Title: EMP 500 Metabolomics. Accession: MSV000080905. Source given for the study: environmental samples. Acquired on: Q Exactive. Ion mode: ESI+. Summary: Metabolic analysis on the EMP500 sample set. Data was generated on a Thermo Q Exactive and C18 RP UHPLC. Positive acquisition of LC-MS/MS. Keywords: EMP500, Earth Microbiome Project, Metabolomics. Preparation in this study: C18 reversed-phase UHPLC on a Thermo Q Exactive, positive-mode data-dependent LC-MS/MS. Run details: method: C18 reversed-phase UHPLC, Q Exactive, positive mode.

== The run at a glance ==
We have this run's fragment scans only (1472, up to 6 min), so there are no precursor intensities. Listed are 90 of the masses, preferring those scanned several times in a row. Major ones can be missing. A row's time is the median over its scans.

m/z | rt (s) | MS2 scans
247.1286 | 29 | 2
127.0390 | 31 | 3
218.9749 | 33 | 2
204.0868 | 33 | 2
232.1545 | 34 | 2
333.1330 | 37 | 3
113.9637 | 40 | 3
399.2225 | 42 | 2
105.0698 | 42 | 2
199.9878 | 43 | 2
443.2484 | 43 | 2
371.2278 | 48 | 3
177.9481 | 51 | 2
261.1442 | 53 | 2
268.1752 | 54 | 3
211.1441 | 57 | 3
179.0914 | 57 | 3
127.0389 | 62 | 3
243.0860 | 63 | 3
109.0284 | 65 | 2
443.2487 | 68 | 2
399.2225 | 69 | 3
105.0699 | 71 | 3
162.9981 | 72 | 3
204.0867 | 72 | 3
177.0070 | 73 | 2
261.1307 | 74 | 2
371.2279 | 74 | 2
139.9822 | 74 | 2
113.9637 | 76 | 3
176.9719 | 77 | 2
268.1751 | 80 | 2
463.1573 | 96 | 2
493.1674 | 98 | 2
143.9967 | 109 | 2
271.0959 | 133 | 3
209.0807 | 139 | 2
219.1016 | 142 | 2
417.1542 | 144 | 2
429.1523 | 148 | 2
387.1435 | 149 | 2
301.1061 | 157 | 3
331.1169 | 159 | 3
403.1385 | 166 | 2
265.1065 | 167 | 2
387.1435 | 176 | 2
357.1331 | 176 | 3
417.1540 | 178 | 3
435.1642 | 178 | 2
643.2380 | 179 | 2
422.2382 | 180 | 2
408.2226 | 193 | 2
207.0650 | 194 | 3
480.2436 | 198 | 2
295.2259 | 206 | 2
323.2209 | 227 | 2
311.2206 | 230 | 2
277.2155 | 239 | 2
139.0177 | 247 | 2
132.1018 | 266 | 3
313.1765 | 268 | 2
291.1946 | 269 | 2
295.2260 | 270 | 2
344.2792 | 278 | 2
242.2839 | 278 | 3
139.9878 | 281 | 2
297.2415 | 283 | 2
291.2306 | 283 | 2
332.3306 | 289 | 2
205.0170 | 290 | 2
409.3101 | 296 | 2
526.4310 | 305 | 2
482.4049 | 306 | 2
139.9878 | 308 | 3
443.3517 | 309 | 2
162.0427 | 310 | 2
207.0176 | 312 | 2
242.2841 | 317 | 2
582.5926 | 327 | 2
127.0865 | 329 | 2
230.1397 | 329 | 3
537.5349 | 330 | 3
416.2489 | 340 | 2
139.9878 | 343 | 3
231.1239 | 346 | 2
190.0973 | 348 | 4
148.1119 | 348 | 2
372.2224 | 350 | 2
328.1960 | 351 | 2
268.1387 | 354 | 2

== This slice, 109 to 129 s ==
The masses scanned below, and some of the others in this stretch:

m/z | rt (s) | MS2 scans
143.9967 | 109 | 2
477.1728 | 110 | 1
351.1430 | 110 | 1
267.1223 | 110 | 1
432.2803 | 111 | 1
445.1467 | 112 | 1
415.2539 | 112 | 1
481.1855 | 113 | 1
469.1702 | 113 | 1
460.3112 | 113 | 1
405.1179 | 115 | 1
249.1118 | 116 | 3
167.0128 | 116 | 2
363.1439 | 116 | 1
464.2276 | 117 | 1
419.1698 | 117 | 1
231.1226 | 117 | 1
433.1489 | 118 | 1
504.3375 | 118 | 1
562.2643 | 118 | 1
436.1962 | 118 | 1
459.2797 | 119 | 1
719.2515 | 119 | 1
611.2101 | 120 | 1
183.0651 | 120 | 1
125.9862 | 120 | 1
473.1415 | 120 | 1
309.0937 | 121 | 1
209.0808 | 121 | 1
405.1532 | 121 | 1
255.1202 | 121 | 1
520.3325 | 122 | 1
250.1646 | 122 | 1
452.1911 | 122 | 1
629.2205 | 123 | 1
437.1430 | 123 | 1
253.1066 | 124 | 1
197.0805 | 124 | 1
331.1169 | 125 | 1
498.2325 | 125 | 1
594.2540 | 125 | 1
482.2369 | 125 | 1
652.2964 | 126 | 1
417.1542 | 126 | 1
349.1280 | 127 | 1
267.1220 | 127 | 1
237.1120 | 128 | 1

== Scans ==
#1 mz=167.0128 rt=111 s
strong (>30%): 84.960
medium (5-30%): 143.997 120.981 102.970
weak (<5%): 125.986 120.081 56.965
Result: Reads as inorganic or metal-containing ion.

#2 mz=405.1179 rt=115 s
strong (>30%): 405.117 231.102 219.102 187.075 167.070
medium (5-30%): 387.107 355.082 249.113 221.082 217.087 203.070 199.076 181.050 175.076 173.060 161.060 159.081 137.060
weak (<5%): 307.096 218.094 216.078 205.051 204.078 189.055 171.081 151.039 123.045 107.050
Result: Tentative composition C20H21O9+.
Assigned peaks:
- 137.060 = C8H9O2+
- 151.039 = C8H7O3+
- 159.081 = C11H11O+
- 161.060 = C10H9O2+
- 167.070 = C9H11O3+
- 173.060 = C11H9O2+
- 175.076 = C11H11O2+
- 181.050 = C9H9O4+
- 187.075 = C12H11O2+
- 199.076 = C13H11O2+
- 203.070 = C12H11O3+
- 217.087 = C13H13O3+
- 219.102 = C13H15O3+
- 221.082 = C12H13O4+
- 231.102 = C14H15O3+
- 249.113 = C14H17O4+
- 355.082 = C19H15O7+
- 387.107 = C20H19O8+ (H2O lost)
- 405.117 = precursor

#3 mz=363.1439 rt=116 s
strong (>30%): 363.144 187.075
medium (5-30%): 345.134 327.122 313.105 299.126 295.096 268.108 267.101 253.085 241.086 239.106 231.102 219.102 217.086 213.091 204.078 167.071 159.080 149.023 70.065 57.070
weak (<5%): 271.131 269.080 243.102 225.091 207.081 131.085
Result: Formula C19H22O7 ([M+H]+), rings plus double bonds: 9. No structure assigned.
Assigned peaks:
- 57.070 = C4H9+
- 131.085 = C10H11+
- 149.023 = C8H5O3+
- 159.080 = C11H11O+
- 167.071 = C9H11O3+
- 187.075 = C12H11O2+
- 204.078 = C12H12O3+•
- 213.091 = C14H13O2+
- 217.086 = C13H13O3+
- 219.102 = C13H15O3+
- 225.091 = C15H13O2+
- 231.102 = C14H15O3+
- 239.106 = C16H15O2+
- 241.086 = C15H13O3+
- 243.102 = C15H15O3+
- 253.085 = C16H13O3+
- 267.101 = C17H15O3+
- 268.108 = C17H16O3+•
- 269.080 = C16H13O4+
- 271.131 = C17H19O3+ (C2H4O4 lost)
- 295.096 = C18H15O4+
- 299.126 = C18H19O4+ (CH2O2 + H2O lost)
- 327.122 = C19H19O5+ (2 H2O lost)
- 345.134 = C19H21O6+ (H2O lost)
- 363.144 = precursor

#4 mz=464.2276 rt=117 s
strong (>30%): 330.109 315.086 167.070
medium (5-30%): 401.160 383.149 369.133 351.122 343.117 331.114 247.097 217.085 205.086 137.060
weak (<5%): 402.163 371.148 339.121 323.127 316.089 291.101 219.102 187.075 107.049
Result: Tentative composition C24H34NO8+.
Assigned peaks:
- 137.060 = C8H9O2+
- 167.070 = C9H11O3+
- 205.086 = C12H13O3+
- 217.085 = C13H13O3+
- 247.097 = C14H15O4+
- 330.109 = C18H18O6+•
- 351.122 = C21H19O5+
- 369.133 = C21H21O6+
- 383.149 = C22H23O6+
- 401.160 = C22H25O7+

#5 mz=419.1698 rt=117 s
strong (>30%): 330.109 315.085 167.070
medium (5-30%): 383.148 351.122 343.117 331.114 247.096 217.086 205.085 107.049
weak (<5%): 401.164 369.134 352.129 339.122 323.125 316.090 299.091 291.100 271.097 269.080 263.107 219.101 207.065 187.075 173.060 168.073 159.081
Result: Likely syringaresinol, COc1cc(C2OCC3C(c4cc(OC)c(O)c(OC)c4)OCC23)cc(OC)c1O or a close isomer (C22H26O8, [M+H]+).
Possible structures for C22H26O8 [M+H]+ (probability):
- 34% syringaresinol, COc1cc(C2OCC3C(c4cc(OC)c(O)c(OC)c4)OCC23)cc(OC)c1O
- 66% none of these
Assigned peaks:
- 107.049 = C7H7O+
- 167.070 = C9H11O3+
- 205.085 = C12H13O3+
- 217.086 = C13H13O3+
- 247.096 = C14H15O4+
- 269.080 = C16H13O4+
- 291.100 = C19H15O3+
- 315.085 = C17H15O6+
- 330.109 = C18H18O6+•
- 343.117 = C19H19O6+ (C3H8O2 lost)
- 351.122 = C21H19O5+
- 383.148 = C22H23O6+ (2 H2O lost)

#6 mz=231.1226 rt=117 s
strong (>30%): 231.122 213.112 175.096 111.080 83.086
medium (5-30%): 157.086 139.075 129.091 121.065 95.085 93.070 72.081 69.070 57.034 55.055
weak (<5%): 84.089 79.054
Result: Ion formula C11H19O5+; adduct and structure open.
Assigned peaks:
- 55.055 = C4H7+
- 57.034 = C3H5O+
- 69.070 = C5H9+
- 83.086 = C6H11+
- 93.070 = C7H9+
- 95.085 = C7H11+
- 111.080 = C7H11O+
- 121.065 = C8H9O+
- 129.091 = C7H13O2+
- 139.075 = C8H11O2+ (C3H8O3 lost)
- 157.086 = C8H13O3+ (C3H6O2 lost)
- 175.096 = C8H15O4+ (C3H4O lost)
- 213.112 = C11H17O4+ (H2O lost)
- 231.122 = precursor

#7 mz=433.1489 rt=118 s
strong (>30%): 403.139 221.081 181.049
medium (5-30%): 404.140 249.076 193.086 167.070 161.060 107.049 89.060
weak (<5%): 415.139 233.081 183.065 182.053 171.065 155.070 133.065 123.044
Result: C22H25O9+; most likely C22H24O9 as [M+H]+. No structure assigned.
Possible structures for C22H24O9 [M+H]+ (probability):
- 18% C=C(C(=O)c1cc(OC)c(O)c(OC)c1)C(CO)C(=O)c1cc(OC)c(O)c(OC)c1
- 9% COc1cc(C2OC(=O)C3C(c4cc(OC)c(O)c(OC)c4)OCC23)cc(OC)c1O (in silico)
- 73% none of these
Assigned peaks:
- 89.060 = C4H9O2+
- 107.049 = C7H7O+
- 161.060 = C10H9O2+
- 167.070 = C9H11O3+
- 181.049 = C9H9O4+
- 193.086 = C11H13O3+
- 221.081 = C12H13O4+
- 249.076 = C13H13O5+
- 403.139 = C21H23O8+ (CH2O lost)

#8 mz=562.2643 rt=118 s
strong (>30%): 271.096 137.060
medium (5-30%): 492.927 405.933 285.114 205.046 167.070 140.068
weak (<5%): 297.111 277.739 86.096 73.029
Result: C29H40NO10+; most likely C29H36O10 as [M+NH4]+. No structure assigned.
Possible structures for C29H36O10 [M+NH4]+ (probability):
- 12% CCOC(c1ccc(OC(CO)C(O)c2ccc(O)c(OC)c2)c(OC)c1)C(CO)c1ccc(O)c(OC)c1
- 6% COc1cc(CC(CO)C(CO)Cc2ccc(OC(CO)C(O)c3ccc(O)c(O)c3)c(OC)c2)ccc1O
- 82% none of these
Assigned peaks:
- 137.060 = C8H9O2+
- 167.070 = C9H11O3+
- 271.096 = C16H15O4+
- 285.114 = C17H17O4+
- 297.111 = C18H17O4+

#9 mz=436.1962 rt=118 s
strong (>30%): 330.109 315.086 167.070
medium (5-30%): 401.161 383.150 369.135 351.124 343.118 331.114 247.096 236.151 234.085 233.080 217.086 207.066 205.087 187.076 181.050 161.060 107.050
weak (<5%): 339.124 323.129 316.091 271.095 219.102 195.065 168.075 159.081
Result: Comes out with scan 5, and together they fit one molecule, C22H26O8, as [M+H]+ there and [M+NH4]+ here. The ion is then C22H30NO8+.
Possible structures for C22H26O8 [M+NH4]+ (probability):
- 11% syringaresinol, COc1cc(C2OCC3C(c4cc(OC)c(O)c(OC)c4)OCC23)cc(OC)c1O
- 89% none of these
Assigned peaks:
- 107.050 = C7H7O+
- 161.060 = C10H9O2+
- 167.070 = C9H11O3+
- 181.050 = C9H9O4+
- 187.076 = C12H11O2+
- 195.065 = C10H11O4+
- 205.087 = C12H13O3+
- 207.066 = C11H11O4+
- 217.086 = C13H13O3+
- 233.080 = C13H13O4+
- 236.151 = C10H22NO5+
- 247.096 = C14H15O4+
- 323.129 = C20H19O4+
- 330.109 = C18H18O6+•
- 343.118 = C19H19O6+
- 351.124 = C21H19O5+
- 369.135 = C21H21O6+
- 383.150 = C22H23O6+ (2 H2O + NH3 lost)
- 401.161 = C22H25O7+ (H2O + NH3 lost)

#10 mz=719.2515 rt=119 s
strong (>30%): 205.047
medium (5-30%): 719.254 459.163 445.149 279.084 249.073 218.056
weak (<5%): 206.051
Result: C33H44NaO16+; most likely C33H44O16 as [M+Na]+. No structure assigned.
Possible structures for C33H44O16 [M+Na]+ (probability):
- 21% COc1cc(C(O)C(CO)Oc2c(OC)cc(C(O)C(CO)Oc3c(OC)cc(C(O)C(O)CO)cc3OC)cc2OC)cc(OC)c1O (in silico)
- 79% none of these
Assigned peaks:
- 205.047 = C9H10NaO4+
- 249.073 = C11H14NaO5+
- 279.084 = C12H16NaO6+
- 719.254 = precursor

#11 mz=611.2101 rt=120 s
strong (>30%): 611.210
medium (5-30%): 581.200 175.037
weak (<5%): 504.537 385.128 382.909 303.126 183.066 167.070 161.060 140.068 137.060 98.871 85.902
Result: C30H36NaO12+; most likely C30H36O12 as [M+Na]+. No structure assigned.
Assigned peaks:
- 137.060 = C8H9O2+
- 161.060 = C10H9O2+
- 167.070 = C9H11O3+
- 175.037 = C8H8NaO3+
- 183.066 = C9H11O4+
- 581.200 = C29H34NaO11+ (CH2O lost)
- 611.210 = precursor

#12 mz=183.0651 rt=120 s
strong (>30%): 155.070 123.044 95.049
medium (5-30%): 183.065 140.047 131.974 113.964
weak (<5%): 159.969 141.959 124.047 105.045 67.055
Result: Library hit: Syringaldehyde; C9H10O4; [M+H]+; COc1cc(C=O)cc(OC)c1O.
Assigned peaks:
- 67.055 = C5H7+
- 95.049 = C6H7O+ (C3H4O3 lost)
- 123.044 = C7H7O2+ (C2H4O2 lost)
- 140.047 = C7H8O3+•
- 155.070 = C8H11O3+ (CO lost)
- 183.065 = precursor

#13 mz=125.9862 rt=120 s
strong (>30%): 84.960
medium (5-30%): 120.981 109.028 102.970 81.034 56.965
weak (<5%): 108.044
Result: Likely calcium adduct ion: CaC3H4NO2+.

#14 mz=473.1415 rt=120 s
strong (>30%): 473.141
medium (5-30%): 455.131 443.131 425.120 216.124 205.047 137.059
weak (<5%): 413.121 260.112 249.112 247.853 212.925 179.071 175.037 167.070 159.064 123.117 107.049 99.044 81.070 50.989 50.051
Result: Tentative composition C22H26NaO10+.
Assigned peaks:
- 81.070 = C6H9+
- 99.044 = C5H7O2+
- 107.049 = C7H7O+
- 123.117 = C9H15+
- 137.059 = C8H9O2+
- 159.064 = C7H11O4+
- 167.070 = C9H11O3+
- 175.037 = C8H8NaO3+
- 179.071 = C10H11O3+
- 205.047 = C9H10NaO4+
- 249.112 = C14H17O4+
- 413.121 = C20H22NaO8+ (C2H4O2 lost)
- 425.120 = C21H22NaO8+ (CH4O2 lost)
- 443.131 = C21H24NaO9+ (CH2O lost)
- 455.131 = C22H24NaO9+ (H2O lost)
- 473.141 = precursor

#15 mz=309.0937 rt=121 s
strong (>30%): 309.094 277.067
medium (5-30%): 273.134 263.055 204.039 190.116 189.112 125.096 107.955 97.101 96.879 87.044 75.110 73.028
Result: Tentative composition C13H18NaO7+.
Assigned peaks:
- 73.028 = C3H5O2+
- 87.044 = C4H7O2+
- 97.101 = C7H13+
- 125.096 = C8H13O+
- 189.112 = C9H17O4+
- 204.039 = C9H9NaO4+•
- 277.067 = C12H14NaO6+ (CH4O lost)
- 309.094 = precursor

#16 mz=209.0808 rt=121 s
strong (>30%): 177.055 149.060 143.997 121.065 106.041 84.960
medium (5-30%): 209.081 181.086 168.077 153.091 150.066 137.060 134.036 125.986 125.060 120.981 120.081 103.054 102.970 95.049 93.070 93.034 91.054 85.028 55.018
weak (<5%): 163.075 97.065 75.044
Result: Losses from the precursor: CO to 181.086, CH4O to 177.055, C2H4O2 to 149.060. Low-mass fragments fit 103.054 C8H7+, 93.070 C7H9+, 91.054 C7H7+, 85.028 C4H5O2+, 55.018 C3H3O+.

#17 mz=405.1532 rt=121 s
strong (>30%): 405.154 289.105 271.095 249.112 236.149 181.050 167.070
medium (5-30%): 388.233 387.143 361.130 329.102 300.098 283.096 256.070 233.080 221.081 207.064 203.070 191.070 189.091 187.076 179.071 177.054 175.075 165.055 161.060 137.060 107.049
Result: Tentative composition C21H25O8+.
Assigned peaks:
- 107.049 = C7H7O+
- 137.060 = C8H9O2+
- 161.060 = C10H9O2+
- 165.055 = C9H9O3+
- 167.070 = C9H11O3+
- 175.075 = C11H11O2+
- 177.054 = C10H9O3+
- 179.071 = C10H11O3+
- 181.050 = C9H9O4+
- 187.076 = C12H11O2+
- 189.091 = C12H13O2+
- 191.070 = C11H11O3+
- 203.070 = C12H11O3+
- 207.064 = C11H11O4+
- 221.081 = C12H13O4+
- 233.080 = C13H13O4+
- 249.112 = C14H17O4+
- 271.095 = C16H15O4+
- 283.096 = C17H15O4+
- 300.098 = C17H16O5+•
- 329.102 = C18H17O6+ (C3H8O2 lost)
- 361.130 = C19H21O7+ (C2H4O lost)
- 387.143 = C21H23O7+ (H2O lost)
- 405.154 = precursor

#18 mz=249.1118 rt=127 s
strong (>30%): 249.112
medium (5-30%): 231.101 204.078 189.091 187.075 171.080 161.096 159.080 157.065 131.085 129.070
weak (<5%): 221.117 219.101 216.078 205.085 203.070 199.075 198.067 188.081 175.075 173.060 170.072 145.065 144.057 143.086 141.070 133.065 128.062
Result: Ion formula C14H17O4+; adduct and structure open.
Assigned peaks:
- 129.070 = C10H9+
- 131.085 = C10H11+
- 133.065 = C9H9O+
- 141.070 = C11H9+
- 143.086 = C11H11+
- 144.057 = C10H8O+•
- 145.065 = C10H9O+
- 157.065 = C11H9O+ (C3H8O3 lost)
- 159.080 = C11H11O+ (C3H6O3 lost)
- 161.096 = C11H13O+ (C3H4O3 lost)
- 170.072 = C12H10O+•
- 171.080 = C12H11O+ (C2H6O3 lost)
- 173.060 = C11H9O2+ (C3H8O2 lost)
- 175.075 = C11H11O2+ (C3H6O2 lost)
- 187.075 = C12H11O2+ (C2H6O2 lost)
- 189.091 = C12H13O2+ (C2H4O2 lost)
- 199.075 = C13H11O2+
- 203.070 = C12H11O3+ (C2H6O lost)
- 204.078 = C12H12O3+•
- 205.085 = C12H13O3+ (C2H4O lost)
- 216.078 = C13H12O3+•
- 219.101 = C13H15O3+ (CH2O lost)
- 221.117 = C13H17O3+ (CO lost)
- 231.101 = C14H15O3+ (H2O lost)
- 249.112 = precursor

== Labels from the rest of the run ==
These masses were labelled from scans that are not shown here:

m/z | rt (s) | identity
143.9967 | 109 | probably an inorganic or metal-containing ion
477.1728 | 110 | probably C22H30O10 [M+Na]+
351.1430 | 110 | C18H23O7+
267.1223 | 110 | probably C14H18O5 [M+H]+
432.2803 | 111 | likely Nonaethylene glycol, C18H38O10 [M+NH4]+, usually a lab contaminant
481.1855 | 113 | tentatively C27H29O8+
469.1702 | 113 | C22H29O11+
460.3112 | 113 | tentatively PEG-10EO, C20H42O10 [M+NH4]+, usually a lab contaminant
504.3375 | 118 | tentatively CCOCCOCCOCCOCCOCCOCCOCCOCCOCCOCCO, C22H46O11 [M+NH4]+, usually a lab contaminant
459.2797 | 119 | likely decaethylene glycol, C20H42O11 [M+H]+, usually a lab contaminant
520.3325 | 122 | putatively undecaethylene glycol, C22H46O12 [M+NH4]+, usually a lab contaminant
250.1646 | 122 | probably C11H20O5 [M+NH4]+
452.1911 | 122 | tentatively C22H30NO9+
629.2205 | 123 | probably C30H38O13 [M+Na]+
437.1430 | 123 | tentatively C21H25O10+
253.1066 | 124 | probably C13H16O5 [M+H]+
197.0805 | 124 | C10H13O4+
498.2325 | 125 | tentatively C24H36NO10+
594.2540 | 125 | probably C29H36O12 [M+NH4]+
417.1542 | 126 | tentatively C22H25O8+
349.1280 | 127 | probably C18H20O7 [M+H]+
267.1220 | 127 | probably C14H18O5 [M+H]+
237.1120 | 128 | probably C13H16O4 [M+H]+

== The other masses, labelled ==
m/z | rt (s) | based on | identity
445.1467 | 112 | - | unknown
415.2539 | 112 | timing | probably [M+H]+ of the molecule that gives 432.2803 (likely Nonaethylene glycol), usually a lab contaminant
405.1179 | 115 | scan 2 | tentatively C20H21O9+
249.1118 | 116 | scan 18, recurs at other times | C14H17O4+ (perhaps background, or a peak's tail)
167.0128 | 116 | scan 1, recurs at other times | probably an inorganic or metal-containing ion (perhaps background, or a peak's tail)
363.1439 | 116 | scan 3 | probably C19H22O7 [M+H]+
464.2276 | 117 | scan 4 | tentatively C24H34NO8+
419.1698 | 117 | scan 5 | likely syringaresinol or an isomer, C22H26O8 [M+H]+
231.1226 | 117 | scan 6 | C11H19O5+
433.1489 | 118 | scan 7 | probably C22H24O9 [M+H]+
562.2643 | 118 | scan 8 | probably C29H36O10 [M+NH4]+
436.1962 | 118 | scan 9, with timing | probably [M+NH4]+ of the molecule that gives 419.1698 (likely syringaresinol or an isomer)
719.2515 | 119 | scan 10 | probably C33H44O16 [M+Na]+
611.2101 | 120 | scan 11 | probably C30H36O12 [M+Na]+
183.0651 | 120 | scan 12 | putatively Syringaldehyde, C9H10O4 [M+H]+
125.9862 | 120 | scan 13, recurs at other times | probably a calcium adduct ion (perhaps background, or a peak's tail)
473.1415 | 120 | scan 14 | tentatively C22H26NaO10+
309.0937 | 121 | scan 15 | tentatively C13H18NaO7+
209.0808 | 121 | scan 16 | unknown
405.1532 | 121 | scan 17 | tentatively C21H25O8+
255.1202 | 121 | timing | probably [M+Na]+ of the molecule that gives 250.1646 (C11H20O5)
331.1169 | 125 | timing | probably [M+H-H2O]+ of the molecule that gives 349.1280 (C18H20O7)
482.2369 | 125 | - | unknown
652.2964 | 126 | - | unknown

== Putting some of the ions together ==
- At 111 s, 2 masses probably come from one molecule, likely Nonaethylene glycol (C18H38O10), usually a lab contaminant: 432.2803 [M+NH4]+ and 415.2539 [M+H]+.
- At 117 s, 2 masses probably come from one molecule, likely syringaresinol or an isomer (C22H26O8): 419.1698 [M+H]+ and 436.1962 [M+NH4]+.
- At 122 s, 2 masses probably come from one molecule, C11H20O5: 250.1646 [M+NH4]+ and 255.1202 [M+Na]+.
- At 127 s, 2 masses probably come from one molecule, C18H20O7: 349.1280 [M+H]+ and 331.1169 [M+H-H2O]+.